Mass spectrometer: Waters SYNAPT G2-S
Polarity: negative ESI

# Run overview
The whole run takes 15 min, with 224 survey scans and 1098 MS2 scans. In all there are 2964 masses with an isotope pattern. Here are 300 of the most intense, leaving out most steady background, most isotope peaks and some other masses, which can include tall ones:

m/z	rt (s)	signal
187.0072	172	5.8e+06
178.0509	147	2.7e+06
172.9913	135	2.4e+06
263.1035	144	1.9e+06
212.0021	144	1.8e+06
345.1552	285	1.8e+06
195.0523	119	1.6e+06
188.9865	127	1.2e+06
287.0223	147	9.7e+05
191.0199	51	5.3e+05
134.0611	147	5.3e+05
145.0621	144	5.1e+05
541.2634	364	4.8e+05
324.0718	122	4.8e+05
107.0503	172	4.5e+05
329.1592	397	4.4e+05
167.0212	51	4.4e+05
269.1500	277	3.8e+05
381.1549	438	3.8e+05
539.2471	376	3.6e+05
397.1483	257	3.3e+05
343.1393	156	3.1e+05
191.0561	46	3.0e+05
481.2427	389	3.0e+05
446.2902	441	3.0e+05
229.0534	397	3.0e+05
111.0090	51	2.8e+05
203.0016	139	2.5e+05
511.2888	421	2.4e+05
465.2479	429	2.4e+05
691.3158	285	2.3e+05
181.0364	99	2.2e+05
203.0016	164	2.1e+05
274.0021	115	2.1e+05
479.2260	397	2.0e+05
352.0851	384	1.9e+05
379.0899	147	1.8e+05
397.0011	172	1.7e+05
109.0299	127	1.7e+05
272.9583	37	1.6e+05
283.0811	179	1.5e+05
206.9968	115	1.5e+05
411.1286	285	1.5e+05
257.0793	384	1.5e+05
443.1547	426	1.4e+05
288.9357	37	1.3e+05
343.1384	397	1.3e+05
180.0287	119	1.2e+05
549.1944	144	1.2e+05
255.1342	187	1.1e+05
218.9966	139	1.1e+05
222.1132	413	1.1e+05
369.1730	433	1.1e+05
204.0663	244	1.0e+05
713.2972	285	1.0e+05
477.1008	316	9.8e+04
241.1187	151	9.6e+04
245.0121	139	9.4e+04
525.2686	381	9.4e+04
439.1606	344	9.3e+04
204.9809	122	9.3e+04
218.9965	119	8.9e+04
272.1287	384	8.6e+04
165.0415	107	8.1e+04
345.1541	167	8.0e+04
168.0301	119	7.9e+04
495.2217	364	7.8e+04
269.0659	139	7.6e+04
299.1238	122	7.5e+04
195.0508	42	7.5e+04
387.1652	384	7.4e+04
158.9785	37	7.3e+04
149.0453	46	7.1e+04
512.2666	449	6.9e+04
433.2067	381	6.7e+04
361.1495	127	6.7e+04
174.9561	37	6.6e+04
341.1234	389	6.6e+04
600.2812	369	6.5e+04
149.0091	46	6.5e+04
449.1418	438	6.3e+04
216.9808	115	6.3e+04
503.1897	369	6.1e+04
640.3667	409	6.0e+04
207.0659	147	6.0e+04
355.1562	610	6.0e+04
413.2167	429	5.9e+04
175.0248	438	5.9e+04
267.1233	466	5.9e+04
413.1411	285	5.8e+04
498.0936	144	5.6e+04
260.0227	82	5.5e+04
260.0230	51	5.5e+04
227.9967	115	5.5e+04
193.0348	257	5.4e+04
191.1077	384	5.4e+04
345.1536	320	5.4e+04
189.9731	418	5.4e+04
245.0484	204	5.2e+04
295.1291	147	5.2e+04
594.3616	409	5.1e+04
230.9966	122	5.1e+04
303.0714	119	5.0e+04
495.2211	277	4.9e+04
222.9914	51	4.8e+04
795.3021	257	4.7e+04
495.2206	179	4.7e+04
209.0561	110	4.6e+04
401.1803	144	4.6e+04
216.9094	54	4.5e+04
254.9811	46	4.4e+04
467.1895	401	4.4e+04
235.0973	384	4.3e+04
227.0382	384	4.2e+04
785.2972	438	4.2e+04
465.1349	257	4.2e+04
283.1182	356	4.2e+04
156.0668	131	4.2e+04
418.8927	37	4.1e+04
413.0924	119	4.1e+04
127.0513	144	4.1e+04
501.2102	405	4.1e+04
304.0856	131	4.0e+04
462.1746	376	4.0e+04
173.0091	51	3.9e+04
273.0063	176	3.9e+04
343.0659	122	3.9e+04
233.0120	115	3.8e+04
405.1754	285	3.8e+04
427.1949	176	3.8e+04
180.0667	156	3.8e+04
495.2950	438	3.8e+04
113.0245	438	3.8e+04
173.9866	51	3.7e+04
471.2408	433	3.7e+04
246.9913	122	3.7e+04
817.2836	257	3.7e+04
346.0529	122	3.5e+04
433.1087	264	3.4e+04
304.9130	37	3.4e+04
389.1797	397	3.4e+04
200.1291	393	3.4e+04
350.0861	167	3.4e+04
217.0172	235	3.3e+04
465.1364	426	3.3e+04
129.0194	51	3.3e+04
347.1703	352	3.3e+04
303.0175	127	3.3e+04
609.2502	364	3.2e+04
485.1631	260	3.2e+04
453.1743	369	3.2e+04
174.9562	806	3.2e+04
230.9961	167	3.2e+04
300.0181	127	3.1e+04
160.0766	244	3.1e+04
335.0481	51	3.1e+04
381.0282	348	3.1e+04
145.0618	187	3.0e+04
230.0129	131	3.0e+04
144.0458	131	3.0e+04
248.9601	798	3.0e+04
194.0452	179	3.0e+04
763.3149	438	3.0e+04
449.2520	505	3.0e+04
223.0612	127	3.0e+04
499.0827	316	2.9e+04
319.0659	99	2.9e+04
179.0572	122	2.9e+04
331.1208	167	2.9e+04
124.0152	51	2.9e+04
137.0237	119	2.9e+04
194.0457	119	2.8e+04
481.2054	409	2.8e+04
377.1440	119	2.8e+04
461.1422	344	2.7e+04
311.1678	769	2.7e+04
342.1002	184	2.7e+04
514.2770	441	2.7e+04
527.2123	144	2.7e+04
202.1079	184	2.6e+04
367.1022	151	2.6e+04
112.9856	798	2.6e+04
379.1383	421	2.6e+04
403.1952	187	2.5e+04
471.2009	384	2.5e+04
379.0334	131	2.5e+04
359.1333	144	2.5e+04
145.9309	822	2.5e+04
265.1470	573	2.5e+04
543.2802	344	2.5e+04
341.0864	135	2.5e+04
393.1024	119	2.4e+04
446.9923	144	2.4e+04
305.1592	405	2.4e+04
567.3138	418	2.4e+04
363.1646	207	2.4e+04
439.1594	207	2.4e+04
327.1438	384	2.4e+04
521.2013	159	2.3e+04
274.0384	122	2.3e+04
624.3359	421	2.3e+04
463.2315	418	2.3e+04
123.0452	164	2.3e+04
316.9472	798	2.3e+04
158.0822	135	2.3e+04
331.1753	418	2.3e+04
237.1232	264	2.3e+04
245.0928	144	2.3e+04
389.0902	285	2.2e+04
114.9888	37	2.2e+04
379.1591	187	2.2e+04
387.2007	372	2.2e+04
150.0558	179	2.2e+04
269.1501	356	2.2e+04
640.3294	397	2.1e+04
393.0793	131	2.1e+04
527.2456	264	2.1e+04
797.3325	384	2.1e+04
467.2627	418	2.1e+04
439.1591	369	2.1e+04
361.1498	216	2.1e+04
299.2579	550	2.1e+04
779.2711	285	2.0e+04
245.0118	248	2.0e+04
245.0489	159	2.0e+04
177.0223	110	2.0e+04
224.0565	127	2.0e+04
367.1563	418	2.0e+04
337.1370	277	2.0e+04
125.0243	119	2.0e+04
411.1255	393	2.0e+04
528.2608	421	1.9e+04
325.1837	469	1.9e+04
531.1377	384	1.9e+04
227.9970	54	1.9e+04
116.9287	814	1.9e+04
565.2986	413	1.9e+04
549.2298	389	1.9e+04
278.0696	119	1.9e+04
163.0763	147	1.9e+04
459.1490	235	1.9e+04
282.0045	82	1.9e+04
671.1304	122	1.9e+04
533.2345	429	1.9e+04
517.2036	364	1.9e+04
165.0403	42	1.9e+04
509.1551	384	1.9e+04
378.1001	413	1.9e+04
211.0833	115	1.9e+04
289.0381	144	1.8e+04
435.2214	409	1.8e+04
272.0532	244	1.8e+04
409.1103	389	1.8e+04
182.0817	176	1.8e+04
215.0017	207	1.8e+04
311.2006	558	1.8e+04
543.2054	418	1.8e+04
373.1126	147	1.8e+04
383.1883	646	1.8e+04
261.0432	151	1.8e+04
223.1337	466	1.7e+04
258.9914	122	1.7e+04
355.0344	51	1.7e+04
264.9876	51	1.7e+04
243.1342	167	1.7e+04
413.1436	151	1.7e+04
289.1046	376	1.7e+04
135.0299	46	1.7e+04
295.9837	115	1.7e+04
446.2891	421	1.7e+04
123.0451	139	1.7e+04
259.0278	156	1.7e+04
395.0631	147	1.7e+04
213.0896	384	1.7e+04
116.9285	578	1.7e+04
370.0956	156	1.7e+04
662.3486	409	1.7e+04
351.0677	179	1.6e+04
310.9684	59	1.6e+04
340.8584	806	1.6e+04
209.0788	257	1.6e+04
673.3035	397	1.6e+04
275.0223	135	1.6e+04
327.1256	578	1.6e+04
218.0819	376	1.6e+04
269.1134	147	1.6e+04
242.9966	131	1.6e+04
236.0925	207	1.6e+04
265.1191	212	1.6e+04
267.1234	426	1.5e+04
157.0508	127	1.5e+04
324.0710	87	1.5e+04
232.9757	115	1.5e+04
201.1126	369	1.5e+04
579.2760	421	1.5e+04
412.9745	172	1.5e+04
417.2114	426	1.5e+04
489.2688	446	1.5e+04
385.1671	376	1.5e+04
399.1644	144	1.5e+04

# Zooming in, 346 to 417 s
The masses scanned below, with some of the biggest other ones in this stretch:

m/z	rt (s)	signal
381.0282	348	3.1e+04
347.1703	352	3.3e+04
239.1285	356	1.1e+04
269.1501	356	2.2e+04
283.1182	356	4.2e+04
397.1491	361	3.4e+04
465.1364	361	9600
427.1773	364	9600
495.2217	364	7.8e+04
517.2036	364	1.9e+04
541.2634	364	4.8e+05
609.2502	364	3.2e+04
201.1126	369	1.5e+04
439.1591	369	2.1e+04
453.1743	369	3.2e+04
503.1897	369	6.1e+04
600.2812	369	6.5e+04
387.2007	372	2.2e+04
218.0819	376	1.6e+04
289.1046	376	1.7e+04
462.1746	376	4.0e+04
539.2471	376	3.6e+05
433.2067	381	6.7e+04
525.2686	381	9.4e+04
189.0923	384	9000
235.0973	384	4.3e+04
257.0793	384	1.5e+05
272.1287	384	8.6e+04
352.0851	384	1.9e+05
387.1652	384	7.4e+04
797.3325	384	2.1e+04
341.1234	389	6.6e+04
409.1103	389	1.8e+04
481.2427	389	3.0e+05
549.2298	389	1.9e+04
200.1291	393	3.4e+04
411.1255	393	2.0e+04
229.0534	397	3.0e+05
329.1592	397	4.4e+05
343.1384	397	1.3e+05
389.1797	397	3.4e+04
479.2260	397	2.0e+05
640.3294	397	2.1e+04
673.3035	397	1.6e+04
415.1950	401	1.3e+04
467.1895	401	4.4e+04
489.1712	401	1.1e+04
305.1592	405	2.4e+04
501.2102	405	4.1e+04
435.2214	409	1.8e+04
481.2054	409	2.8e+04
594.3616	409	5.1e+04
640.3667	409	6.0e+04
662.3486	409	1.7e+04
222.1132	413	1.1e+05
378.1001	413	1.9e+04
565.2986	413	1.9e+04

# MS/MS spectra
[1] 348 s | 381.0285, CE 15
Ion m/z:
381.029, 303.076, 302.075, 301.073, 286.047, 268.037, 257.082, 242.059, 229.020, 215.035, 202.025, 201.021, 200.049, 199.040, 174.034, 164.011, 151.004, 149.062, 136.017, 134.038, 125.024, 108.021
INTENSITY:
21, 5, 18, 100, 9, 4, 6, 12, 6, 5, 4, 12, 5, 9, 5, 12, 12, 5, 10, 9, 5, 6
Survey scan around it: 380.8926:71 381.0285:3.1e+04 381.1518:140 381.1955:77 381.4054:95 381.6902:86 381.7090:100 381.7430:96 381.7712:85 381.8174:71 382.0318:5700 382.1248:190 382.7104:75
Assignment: Likely formula C16H14O9S ([M-H]-, ion C16H13O9S-).
Chance of each structure for C16H14O9S [M-H]-:
hesperetin 3'-O-sulfate, COc1ccc(C2CC(=O)c3c(O)cc(O)cc3O2)cc1OS(=O)(=O)O 0.11
COc1cc(C2CC(=O)c3c(O)cc(O)cc3O2)ccc1OS(=O)(=O)O (in silico) 0.03
none of these 0.86
Annotated peaks:
125.024: C6H5O3-
149.062: C9H9O2-
199.040: C12H7O3-
215.035: C12H7O4-
229.020: C9H9O5S-
257.082: C15H13O4-
301.073: C16H13O6- (loss of SO3)
381.029: C16H13O9S- precursor

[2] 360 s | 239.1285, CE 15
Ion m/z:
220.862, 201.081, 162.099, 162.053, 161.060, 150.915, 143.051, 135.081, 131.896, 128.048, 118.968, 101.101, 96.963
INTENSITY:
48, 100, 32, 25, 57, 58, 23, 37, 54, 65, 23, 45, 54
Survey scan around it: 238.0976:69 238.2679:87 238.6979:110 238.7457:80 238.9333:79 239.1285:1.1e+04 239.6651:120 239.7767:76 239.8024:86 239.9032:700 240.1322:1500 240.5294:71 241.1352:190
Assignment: Tentative composition C13H19O4-. A better scan would help confirm this. Some main peaks are unassigned, so the spectrum may be mixed.

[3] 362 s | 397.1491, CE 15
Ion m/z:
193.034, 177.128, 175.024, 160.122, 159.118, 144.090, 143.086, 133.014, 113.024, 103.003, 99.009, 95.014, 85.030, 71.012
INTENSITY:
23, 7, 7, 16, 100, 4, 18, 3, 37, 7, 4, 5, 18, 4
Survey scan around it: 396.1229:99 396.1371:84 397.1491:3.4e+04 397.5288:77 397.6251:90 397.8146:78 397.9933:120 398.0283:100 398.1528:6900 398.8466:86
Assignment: Likely formula C19H26O9 ([M-H]-, ion C19H25O9-).
Annotated peaks:
85.030: C4H5O2-
95.014: C5H3O2-
99.009: C4H3O3-
103.003: C3H3O4-
113.024: C5H5O3-
143.086: C11H11-
159.118: C12H15-
175.024: C6H7O6-
177.128: C12H17O-
193.034: C6H9O7-

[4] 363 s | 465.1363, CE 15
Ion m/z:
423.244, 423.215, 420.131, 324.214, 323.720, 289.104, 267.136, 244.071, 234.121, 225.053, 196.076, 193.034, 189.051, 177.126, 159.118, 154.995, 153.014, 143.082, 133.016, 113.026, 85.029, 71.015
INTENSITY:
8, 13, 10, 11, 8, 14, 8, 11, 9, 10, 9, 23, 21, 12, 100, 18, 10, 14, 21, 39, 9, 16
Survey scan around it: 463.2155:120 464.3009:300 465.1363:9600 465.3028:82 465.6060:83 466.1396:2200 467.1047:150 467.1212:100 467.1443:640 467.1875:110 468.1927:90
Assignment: The ion is C20H26NaO11-. This ion alone may not settle the call.
Annotated peaks:
71.015: C3H3O2-
85.029: C4H5O2-
113.026: C5H5O3-
133.016: C4H5O5-
154.995: C4H4NaO5-
159.118: C12H15-
177.126: C10H18NaO-
225.053: C12H10NaO3-
267.136: C16H20NaO2-
289.104: C14H18NaO5-

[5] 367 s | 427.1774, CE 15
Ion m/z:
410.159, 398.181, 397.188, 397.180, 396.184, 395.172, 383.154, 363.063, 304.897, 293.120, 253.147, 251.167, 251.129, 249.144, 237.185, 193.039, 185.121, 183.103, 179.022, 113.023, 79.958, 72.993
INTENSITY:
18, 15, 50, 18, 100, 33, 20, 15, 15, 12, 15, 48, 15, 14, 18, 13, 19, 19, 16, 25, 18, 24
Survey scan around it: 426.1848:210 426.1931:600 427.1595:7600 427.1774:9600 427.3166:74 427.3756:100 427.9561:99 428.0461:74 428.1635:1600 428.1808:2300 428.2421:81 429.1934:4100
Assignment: No annotation.

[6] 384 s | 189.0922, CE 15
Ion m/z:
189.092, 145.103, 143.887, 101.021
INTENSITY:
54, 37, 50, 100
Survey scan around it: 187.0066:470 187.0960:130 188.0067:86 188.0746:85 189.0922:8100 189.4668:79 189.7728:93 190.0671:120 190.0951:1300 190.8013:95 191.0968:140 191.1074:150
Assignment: Likely formula C12H14O2 ([M-H]-, ion C12H13O2-). Some main peaks are unassigned, so the spectrum may be mixed.

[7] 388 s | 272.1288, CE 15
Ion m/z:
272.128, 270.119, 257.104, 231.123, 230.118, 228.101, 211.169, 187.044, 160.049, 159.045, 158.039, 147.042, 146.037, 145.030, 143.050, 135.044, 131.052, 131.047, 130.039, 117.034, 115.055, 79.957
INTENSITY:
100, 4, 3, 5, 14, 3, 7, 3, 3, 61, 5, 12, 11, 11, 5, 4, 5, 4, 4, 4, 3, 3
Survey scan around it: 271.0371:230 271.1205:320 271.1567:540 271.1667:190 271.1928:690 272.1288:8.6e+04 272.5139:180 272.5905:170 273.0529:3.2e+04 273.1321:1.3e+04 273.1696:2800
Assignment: The ion is C16H18NO3-.
Annotated peaks:
115.055: C9H7-
117.034: C8H5O-
131.052: C9H7O-
135.044: C8H7O2-
143.050: C10H7O-
145.030: C9H5O2-
159.045: C10H7O2-
230.118: C14H16NO2- (loss of C2H2O)
272.128: C16H18NO3- precursor

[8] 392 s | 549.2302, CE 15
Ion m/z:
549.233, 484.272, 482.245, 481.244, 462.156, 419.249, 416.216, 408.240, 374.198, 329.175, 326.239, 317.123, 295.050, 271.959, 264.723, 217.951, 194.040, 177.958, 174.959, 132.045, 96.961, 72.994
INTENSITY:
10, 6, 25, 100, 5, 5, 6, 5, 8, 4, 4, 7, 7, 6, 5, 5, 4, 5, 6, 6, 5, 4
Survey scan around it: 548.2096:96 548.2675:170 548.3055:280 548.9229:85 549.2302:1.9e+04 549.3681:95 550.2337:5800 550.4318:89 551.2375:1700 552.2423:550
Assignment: Likely formula C25H38O9 ([M-H+HCOONa]-, ion C26H38NaO11-). This ion alone may not settle the call.
Annotated peaks:
72.994: C2HO3-
549.233: C26H38NaO11- precursor

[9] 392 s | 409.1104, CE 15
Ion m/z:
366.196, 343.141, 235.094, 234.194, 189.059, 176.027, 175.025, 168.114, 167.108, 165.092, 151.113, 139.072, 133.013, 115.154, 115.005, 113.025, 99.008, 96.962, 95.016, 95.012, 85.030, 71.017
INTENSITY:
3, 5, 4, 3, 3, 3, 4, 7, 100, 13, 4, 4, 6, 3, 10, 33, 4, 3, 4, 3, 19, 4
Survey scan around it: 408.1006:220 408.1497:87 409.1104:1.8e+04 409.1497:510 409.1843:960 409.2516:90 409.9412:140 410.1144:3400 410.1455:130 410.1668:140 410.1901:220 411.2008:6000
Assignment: Tentative composition C17H22NaO10-. This ion alone may not settle the call.
Annotated peaks:
85.030: C4H5O2-
113.025: C5H5O3-
133.013: C2H6NaO5-
165.092: C10H13O2-
167.108: C10H15O2-
175.025: C6H7O6-
235.094: C11H16NaO4-

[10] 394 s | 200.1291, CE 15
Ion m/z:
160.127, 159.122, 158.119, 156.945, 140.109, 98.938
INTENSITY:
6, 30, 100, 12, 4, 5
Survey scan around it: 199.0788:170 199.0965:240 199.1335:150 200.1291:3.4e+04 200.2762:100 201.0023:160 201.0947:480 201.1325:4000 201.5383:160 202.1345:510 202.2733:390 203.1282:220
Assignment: Likely formula C10H19NO3 ([M-H]-, ion C10H18NO3-). A better scan would help confirm this.
Chance of each structure for C10H19NO3 [M-H]-:
N-Acetylaminooctanoic acid, CCCCCCC(NC(C)=O)C(=O)O 0.21
2-acetamido-6-methylheptanoic acid, CC(=O)NC(CCCC(C)C)C(=O)O 0.08
none of these 0.71
Annotated peaks:
158.119: C8H16NO2- (loss of C2H2O)

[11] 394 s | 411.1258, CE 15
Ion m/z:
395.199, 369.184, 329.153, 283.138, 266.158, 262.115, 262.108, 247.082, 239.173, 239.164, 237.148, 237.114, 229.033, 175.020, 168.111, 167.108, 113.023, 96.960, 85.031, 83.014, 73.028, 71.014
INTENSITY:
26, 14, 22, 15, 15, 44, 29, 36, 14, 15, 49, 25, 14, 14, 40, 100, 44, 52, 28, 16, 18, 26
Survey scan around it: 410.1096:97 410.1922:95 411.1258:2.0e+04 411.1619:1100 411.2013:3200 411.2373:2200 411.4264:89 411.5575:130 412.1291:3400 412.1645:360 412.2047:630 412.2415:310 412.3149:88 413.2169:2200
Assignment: The ion is C17H24NaO10-. This ion alone may not settle the call.

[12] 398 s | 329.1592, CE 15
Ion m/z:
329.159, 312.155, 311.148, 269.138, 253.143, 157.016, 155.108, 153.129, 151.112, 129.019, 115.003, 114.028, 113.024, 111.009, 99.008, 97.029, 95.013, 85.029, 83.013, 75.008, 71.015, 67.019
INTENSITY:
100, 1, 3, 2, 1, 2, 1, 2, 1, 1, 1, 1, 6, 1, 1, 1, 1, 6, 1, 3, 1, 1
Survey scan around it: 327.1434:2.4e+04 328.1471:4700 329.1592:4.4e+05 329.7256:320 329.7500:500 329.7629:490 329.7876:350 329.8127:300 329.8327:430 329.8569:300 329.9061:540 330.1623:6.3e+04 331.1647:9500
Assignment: The ion is C16H25O7-. Class: Organooxygen compounds.
Annotated peaks:
67.019: C4H3O-
71.015: C3H3O2-
75.008: C2H3O3-
83.013: C4H3O2-
85.029: C4H5O2-
95.013: C5H3O2-
97.029: C5H5O2-
99.008: C4H3O3-
111.009: C5H3O3-
113.024: C5H5O3-
115.003: C4H3O4-
129.019: C5H5O4-
151.112: C10H15O-
153.129: C10H17O-
155.108: C9H15O2-
253.143: C14H21O4- (loss of C2H4O3)
269.138: C14H21O5- (loss of C2H4O2)
311.148: C16H23O6- (loss of H2O)
329.159: C16H25O7- precursor

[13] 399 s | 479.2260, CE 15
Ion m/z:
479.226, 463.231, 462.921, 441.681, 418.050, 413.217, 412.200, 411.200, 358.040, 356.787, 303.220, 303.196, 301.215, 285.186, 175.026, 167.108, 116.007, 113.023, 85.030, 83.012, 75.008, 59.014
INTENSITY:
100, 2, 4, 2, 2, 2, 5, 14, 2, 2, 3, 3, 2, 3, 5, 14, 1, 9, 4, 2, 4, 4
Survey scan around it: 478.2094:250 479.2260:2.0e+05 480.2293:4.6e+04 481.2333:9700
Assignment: Tentative composition C25H35O9-. A better scan would help confirm this.
Chance of each structure for C25H36O9 [M-H]-:
11-Oxo-androsterone glucuronide, CC12CC(=O)C3C(CCC4CC(OC5OC(C(=O)O)C(O)C(O)C5O)CCC43C)C1CCC2=O 0.25
CC12CCC(=O)C=C1CCC1C2C(OC2OC(C(=O)O)C(O)C(O)C2O)CC2(C)C(O)CCC12 0.05
CC12C=CC(=O)CC1CCC1(O)C2CCC2(C)C(OC3OC(C(=O)O)C(O)C(O)C3O)CCC21 0.05
none of these 0.65
Annotated peaks:
59.014: C2H3O2-
75.008: C2H3O3-
85.030: C4H5O2-
113.023: C5H5O3-
167.108: C10H15O2-
175.026: C6H7O6-
285.186: C19H25O2-
301.215: C20H29O2-
303.196: C19H27O3-
411.200: C21H31O8- (loss of C4H4O)
413.217: C21H33O8- (loss of C4H2O)
479.226: C25H35O9- precursor

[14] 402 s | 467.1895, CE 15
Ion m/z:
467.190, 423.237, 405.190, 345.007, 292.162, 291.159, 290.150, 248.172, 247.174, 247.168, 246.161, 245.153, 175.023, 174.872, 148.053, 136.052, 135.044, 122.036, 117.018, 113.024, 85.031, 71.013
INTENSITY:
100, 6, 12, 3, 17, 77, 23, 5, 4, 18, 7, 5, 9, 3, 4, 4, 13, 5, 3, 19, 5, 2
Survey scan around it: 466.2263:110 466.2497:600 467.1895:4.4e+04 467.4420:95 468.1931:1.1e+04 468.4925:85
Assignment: Tentative composition C23H31O10-. A better scan would help confirm this.
Annotated peaks:
85.031: C4H5O2-
113.024: C5H5O3-
291.159: C17H23O4-
405.190: C22H29O7- (loss of CH2O3)
467.190: C23H31O10- precursor

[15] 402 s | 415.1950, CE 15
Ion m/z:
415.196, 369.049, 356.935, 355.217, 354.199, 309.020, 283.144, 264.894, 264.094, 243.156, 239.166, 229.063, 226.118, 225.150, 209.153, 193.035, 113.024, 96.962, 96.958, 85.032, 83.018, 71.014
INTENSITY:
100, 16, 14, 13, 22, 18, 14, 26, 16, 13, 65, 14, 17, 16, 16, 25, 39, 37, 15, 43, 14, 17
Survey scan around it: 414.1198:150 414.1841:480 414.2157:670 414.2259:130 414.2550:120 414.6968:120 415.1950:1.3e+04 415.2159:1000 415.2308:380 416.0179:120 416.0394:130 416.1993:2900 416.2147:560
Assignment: Tentative composition C20H31O9-. A better scan would help confirm this.

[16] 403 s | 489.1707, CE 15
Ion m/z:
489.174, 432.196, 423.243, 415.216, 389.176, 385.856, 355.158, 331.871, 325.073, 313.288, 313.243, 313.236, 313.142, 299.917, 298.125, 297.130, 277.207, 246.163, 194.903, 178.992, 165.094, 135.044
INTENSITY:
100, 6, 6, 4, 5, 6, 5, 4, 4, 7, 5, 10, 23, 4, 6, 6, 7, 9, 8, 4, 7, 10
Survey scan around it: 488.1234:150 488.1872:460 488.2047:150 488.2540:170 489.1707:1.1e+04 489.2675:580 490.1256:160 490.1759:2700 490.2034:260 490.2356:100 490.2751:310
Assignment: Tentative composition C23H30NaO10-. This ion alone may not settle the call.

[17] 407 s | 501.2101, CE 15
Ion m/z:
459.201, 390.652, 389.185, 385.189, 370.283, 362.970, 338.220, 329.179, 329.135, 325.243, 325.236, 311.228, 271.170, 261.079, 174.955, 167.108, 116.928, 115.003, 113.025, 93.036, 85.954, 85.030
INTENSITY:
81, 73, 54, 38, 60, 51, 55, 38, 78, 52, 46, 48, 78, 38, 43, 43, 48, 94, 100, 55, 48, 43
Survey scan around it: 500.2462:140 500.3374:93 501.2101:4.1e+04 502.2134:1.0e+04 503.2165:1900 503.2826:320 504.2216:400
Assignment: Tentative composition C25H34NaO9-. This ion alone may not settle the call.
Annotated peaks:
85.030: C4H5O2-
93.036: C6H5O-
113.025: C5H5O3-
167.108: C10H15O2-
261.079: C14H13O5-
329.135: C17H22NaO5-
329.179: C20H25O4-
385.189: C19H29O8-
389.185: C18H29O9-
459.201: C23H32NaO8- (loss of C2H2O)

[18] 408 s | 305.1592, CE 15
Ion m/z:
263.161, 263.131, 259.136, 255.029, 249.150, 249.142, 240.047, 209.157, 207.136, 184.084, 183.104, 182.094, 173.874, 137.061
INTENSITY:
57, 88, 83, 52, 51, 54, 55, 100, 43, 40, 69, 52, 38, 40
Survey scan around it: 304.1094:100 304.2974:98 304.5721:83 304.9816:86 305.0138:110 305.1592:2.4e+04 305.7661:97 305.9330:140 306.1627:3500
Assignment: Tentative composition C14H25O7-. A better scan would help confirm this. Some main peaks are unassigned, so the spectrum may be mixed.

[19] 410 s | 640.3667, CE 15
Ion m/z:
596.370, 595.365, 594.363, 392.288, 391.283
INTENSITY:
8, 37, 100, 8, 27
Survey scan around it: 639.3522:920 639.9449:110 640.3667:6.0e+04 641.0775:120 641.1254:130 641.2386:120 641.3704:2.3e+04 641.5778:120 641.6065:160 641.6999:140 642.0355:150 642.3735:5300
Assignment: The ion is C33H54NO11-. Class: Steroids and steroid derivatives.
Annotated peaks:
391.283: C24H39O4-
594.363: C32H52NO9- (loss of CH2O2)

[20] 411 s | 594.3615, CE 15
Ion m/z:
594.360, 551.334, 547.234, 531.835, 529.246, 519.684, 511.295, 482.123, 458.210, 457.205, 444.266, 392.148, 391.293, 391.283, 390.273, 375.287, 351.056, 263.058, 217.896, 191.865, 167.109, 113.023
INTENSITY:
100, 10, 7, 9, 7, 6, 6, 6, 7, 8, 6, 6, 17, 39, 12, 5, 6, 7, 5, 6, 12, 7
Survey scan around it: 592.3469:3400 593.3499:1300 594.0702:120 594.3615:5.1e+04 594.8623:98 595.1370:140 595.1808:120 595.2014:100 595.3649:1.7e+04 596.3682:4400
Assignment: Comes out with scan 19, and together they fit one molecule, C32H53NO9, as [M+HCOO]- there and [M-H]- here. So this ion is probably C32H52NO9-.

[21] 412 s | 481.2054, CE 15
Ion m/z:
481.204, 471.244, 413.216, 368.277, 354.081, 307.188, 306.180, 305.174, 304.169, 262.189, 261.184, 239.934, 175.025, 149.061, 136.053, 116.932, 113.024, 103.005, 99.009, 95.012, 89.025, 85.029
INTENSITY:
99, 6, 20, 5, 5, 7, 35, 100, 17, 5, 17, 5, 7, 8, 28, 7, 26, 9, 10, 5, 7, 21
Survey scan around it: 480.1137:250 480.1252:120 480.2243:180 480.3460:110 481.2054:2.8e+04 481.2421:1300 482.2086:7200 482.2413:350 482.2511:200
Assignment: Tentative composition C24H33O10-. A better scan would help confirm this.
Annotated peaks:
85.029: C4H5O2-
89.025: C3H5O3-
99.009: C4H3O3-
103.005: C3H3O4-
113.024: C5H5O3-
149.061: C9H9O2-
175.025: C6H7O6-
261.184: C17H25O2-
305.174: C18H25O4-
481.204: C24H33O10- precursor

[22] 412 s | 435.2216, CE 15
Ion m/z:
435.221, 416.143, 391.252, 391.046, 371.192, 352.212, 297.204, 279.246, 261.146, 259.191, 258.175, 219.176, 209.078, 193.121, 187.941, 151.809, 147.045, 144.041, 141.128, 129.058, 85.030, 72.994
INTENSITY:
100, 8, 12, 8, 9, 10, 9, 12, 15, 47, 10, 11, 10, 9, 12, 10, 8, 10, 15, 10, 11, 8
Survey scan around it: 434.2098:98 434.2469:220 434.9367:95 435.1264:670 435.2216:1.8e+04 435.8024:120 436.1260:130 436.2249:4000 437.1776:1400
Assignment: Losses from the precursor: C6H8O6 to 259.191.

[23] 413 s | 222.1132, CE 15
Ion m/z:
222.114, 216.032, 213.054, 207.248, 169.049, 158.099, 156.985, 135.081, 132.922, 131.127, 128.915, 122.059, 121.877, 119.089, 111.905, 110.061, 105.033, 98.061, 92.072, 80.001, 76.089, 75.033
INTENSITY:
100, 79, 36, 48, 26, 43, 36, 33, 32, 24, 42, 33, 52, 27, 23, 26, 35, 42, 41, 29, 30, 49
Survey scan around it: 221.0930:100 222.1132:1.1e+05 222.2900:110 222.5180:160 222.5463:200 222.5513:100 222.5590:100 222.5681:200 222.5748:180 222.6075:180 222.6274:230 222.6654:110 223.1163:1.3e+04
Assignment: Tentative composition C12H16NO3-. Some main peaks are unassigned, so the spectrum may be mixed.

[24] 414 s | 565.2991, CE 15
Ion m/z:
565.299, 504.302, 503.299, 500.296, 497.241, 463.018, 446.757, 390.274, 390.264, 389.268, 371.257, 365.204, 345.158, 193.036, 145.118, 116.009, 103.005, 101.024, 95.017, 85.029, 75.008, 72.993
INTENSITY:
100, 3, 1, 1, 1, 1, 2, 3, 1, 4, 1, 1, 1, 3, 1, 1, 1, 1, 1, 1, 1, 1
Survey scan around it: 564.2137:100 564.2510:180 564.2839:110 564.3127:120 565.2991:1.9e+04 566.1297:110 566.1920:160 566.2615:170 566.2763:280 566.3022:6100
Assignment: The ion is C30H45O10-. A better scan would help confirm this.

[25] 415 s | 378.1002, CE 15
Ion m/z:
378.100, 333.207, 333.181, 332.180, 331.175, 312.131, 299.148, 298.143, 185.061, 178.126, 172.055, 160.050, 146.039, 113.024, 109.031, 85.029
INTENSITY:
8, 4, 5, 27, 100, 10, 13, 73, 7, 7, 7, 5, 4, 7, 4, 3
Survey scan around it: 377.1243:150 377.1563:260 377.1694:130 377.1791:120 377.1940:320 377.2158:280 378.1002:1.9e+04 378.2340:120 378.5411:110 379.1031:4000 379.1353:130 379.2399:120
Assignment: The ion is C18H20NO6S-. A better scan would help confirm this. Some main peaks are unassigned, so the spectrum may be mixed.

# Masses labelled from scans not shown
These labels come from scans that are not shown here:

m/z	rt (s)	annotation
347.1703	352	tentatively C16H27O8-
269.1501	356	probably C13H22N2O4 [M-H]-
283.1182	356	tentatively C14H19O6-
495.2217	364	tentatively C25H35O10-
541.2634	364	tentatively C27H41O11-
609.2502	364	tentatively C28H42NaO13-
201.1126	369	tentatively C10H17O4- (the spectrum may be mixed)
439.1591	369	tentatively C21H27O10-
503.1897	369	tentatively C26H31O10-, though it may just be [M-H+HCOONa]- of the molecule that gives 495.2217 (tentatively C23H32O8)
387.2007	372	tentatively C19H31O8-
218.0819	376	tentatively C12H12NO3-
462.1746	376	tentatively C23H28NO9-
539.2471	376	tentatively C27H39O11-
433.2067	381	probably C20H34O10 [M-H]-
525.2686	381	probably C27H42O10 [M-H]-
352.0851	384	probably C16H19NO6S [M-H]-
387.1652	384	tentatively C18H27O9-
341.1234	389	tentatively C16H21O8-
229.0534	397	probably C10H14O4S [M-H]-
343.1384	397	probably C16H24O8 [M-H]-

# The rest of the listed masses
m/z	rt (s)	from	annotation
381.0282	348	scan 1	probably C16H14O9S [M-H]-
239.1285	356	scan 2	tentatively C13H19O4- (the spectrum may be mixed)
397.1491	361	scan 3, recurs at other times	probably C19H26O9 [M-H]- (perhaps background, or a peak's tail)
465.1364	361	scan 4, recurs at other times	probably C20H26NaO11- (perhaps background, or a peak's tail)
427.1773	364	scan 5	unassigned
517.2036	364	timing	probably [M-H+CH3COONa]- of the molecule that gives 495.2217 (tentatively C23H32O8)
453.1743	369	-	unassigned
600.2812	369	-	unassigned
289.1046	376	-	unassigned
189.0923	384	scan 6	probably C12H14O2 [M-H]- (the spectrum may be mixed)
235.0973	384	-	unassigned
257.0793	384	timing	probably [M-H+HCOONa]- of the molecule that gives 189.0923 (C12H14O2)
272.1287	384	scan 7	C16H18NO3-
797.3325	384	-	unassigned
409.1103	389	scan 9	tentatively C17H22NaO10-
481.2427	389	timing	probably [M-H]- of the molecule that gives 549.2298 (C25H38O9)
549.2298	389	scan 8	probably C25H38O9 [M-H+HCOONa]-
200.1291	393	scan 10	probably C10H19NO3 [M-H]-
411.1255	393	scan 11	probably C17H24NaO10-
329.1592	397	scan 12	C16H25O7-
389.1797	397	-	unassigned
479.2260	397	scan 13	tentatively C25H35O9-
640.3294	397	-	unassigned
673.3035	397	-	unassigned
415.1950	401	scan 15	tentatively C20H31O9-
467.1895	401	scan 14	tentatively C23H31O10-
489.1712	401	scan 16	tentatively C23H30NaO10-
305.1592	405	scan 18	tentatively C14H25O7- (the spectrum may be mixed)
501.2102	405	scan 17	tentatively C25H34NaO9-
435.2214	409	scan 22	unassigned
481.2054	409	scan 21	tentatively C24H33O10-
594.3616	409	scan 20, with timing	probably [M-H]- of the molecule that gives 640.3667 (C32H53NO9)
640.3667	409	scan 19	C33H54NO11-, which with 594.3616 and 662.3486 fits [M+HCOO]- of C32H53NO9
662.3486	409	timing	probably [M-H+HCOONa]- of the molecule that gives 640.3667 (C32H53NO9)
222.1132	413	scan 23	tentatively C12H16NO3- (the spectrum may be mixed)
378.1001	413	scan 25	probably C18H20NO6S- (the spectrum may be mixed)
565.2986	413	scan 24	probably C30H45O10-

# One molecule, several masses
- At 364 s, 2 masses probably come from one molecule, C23H32O8: 495.2217 [M+CH3COO]- and 517.2036 [M-H+CH3COONa]-.
- At 384 s, 2 masses probably come from one molecule, C12H14O2: 189.0923 [M-H]- and 257.0793 [M-H+HCOONa]-.
- At 389 s, 2 masses probably come from one molecule, C25H38O9: 549.2298 [M-H+HCOONa]- and 481.2427 [M-H]-.
- At 409 s, 3 masses probably come from one molecule, C32H53NO9: 640.3667 [M+HCOO]-, 594.3616 [M-H]- and 662.3486 [M-H+HCOONa]-.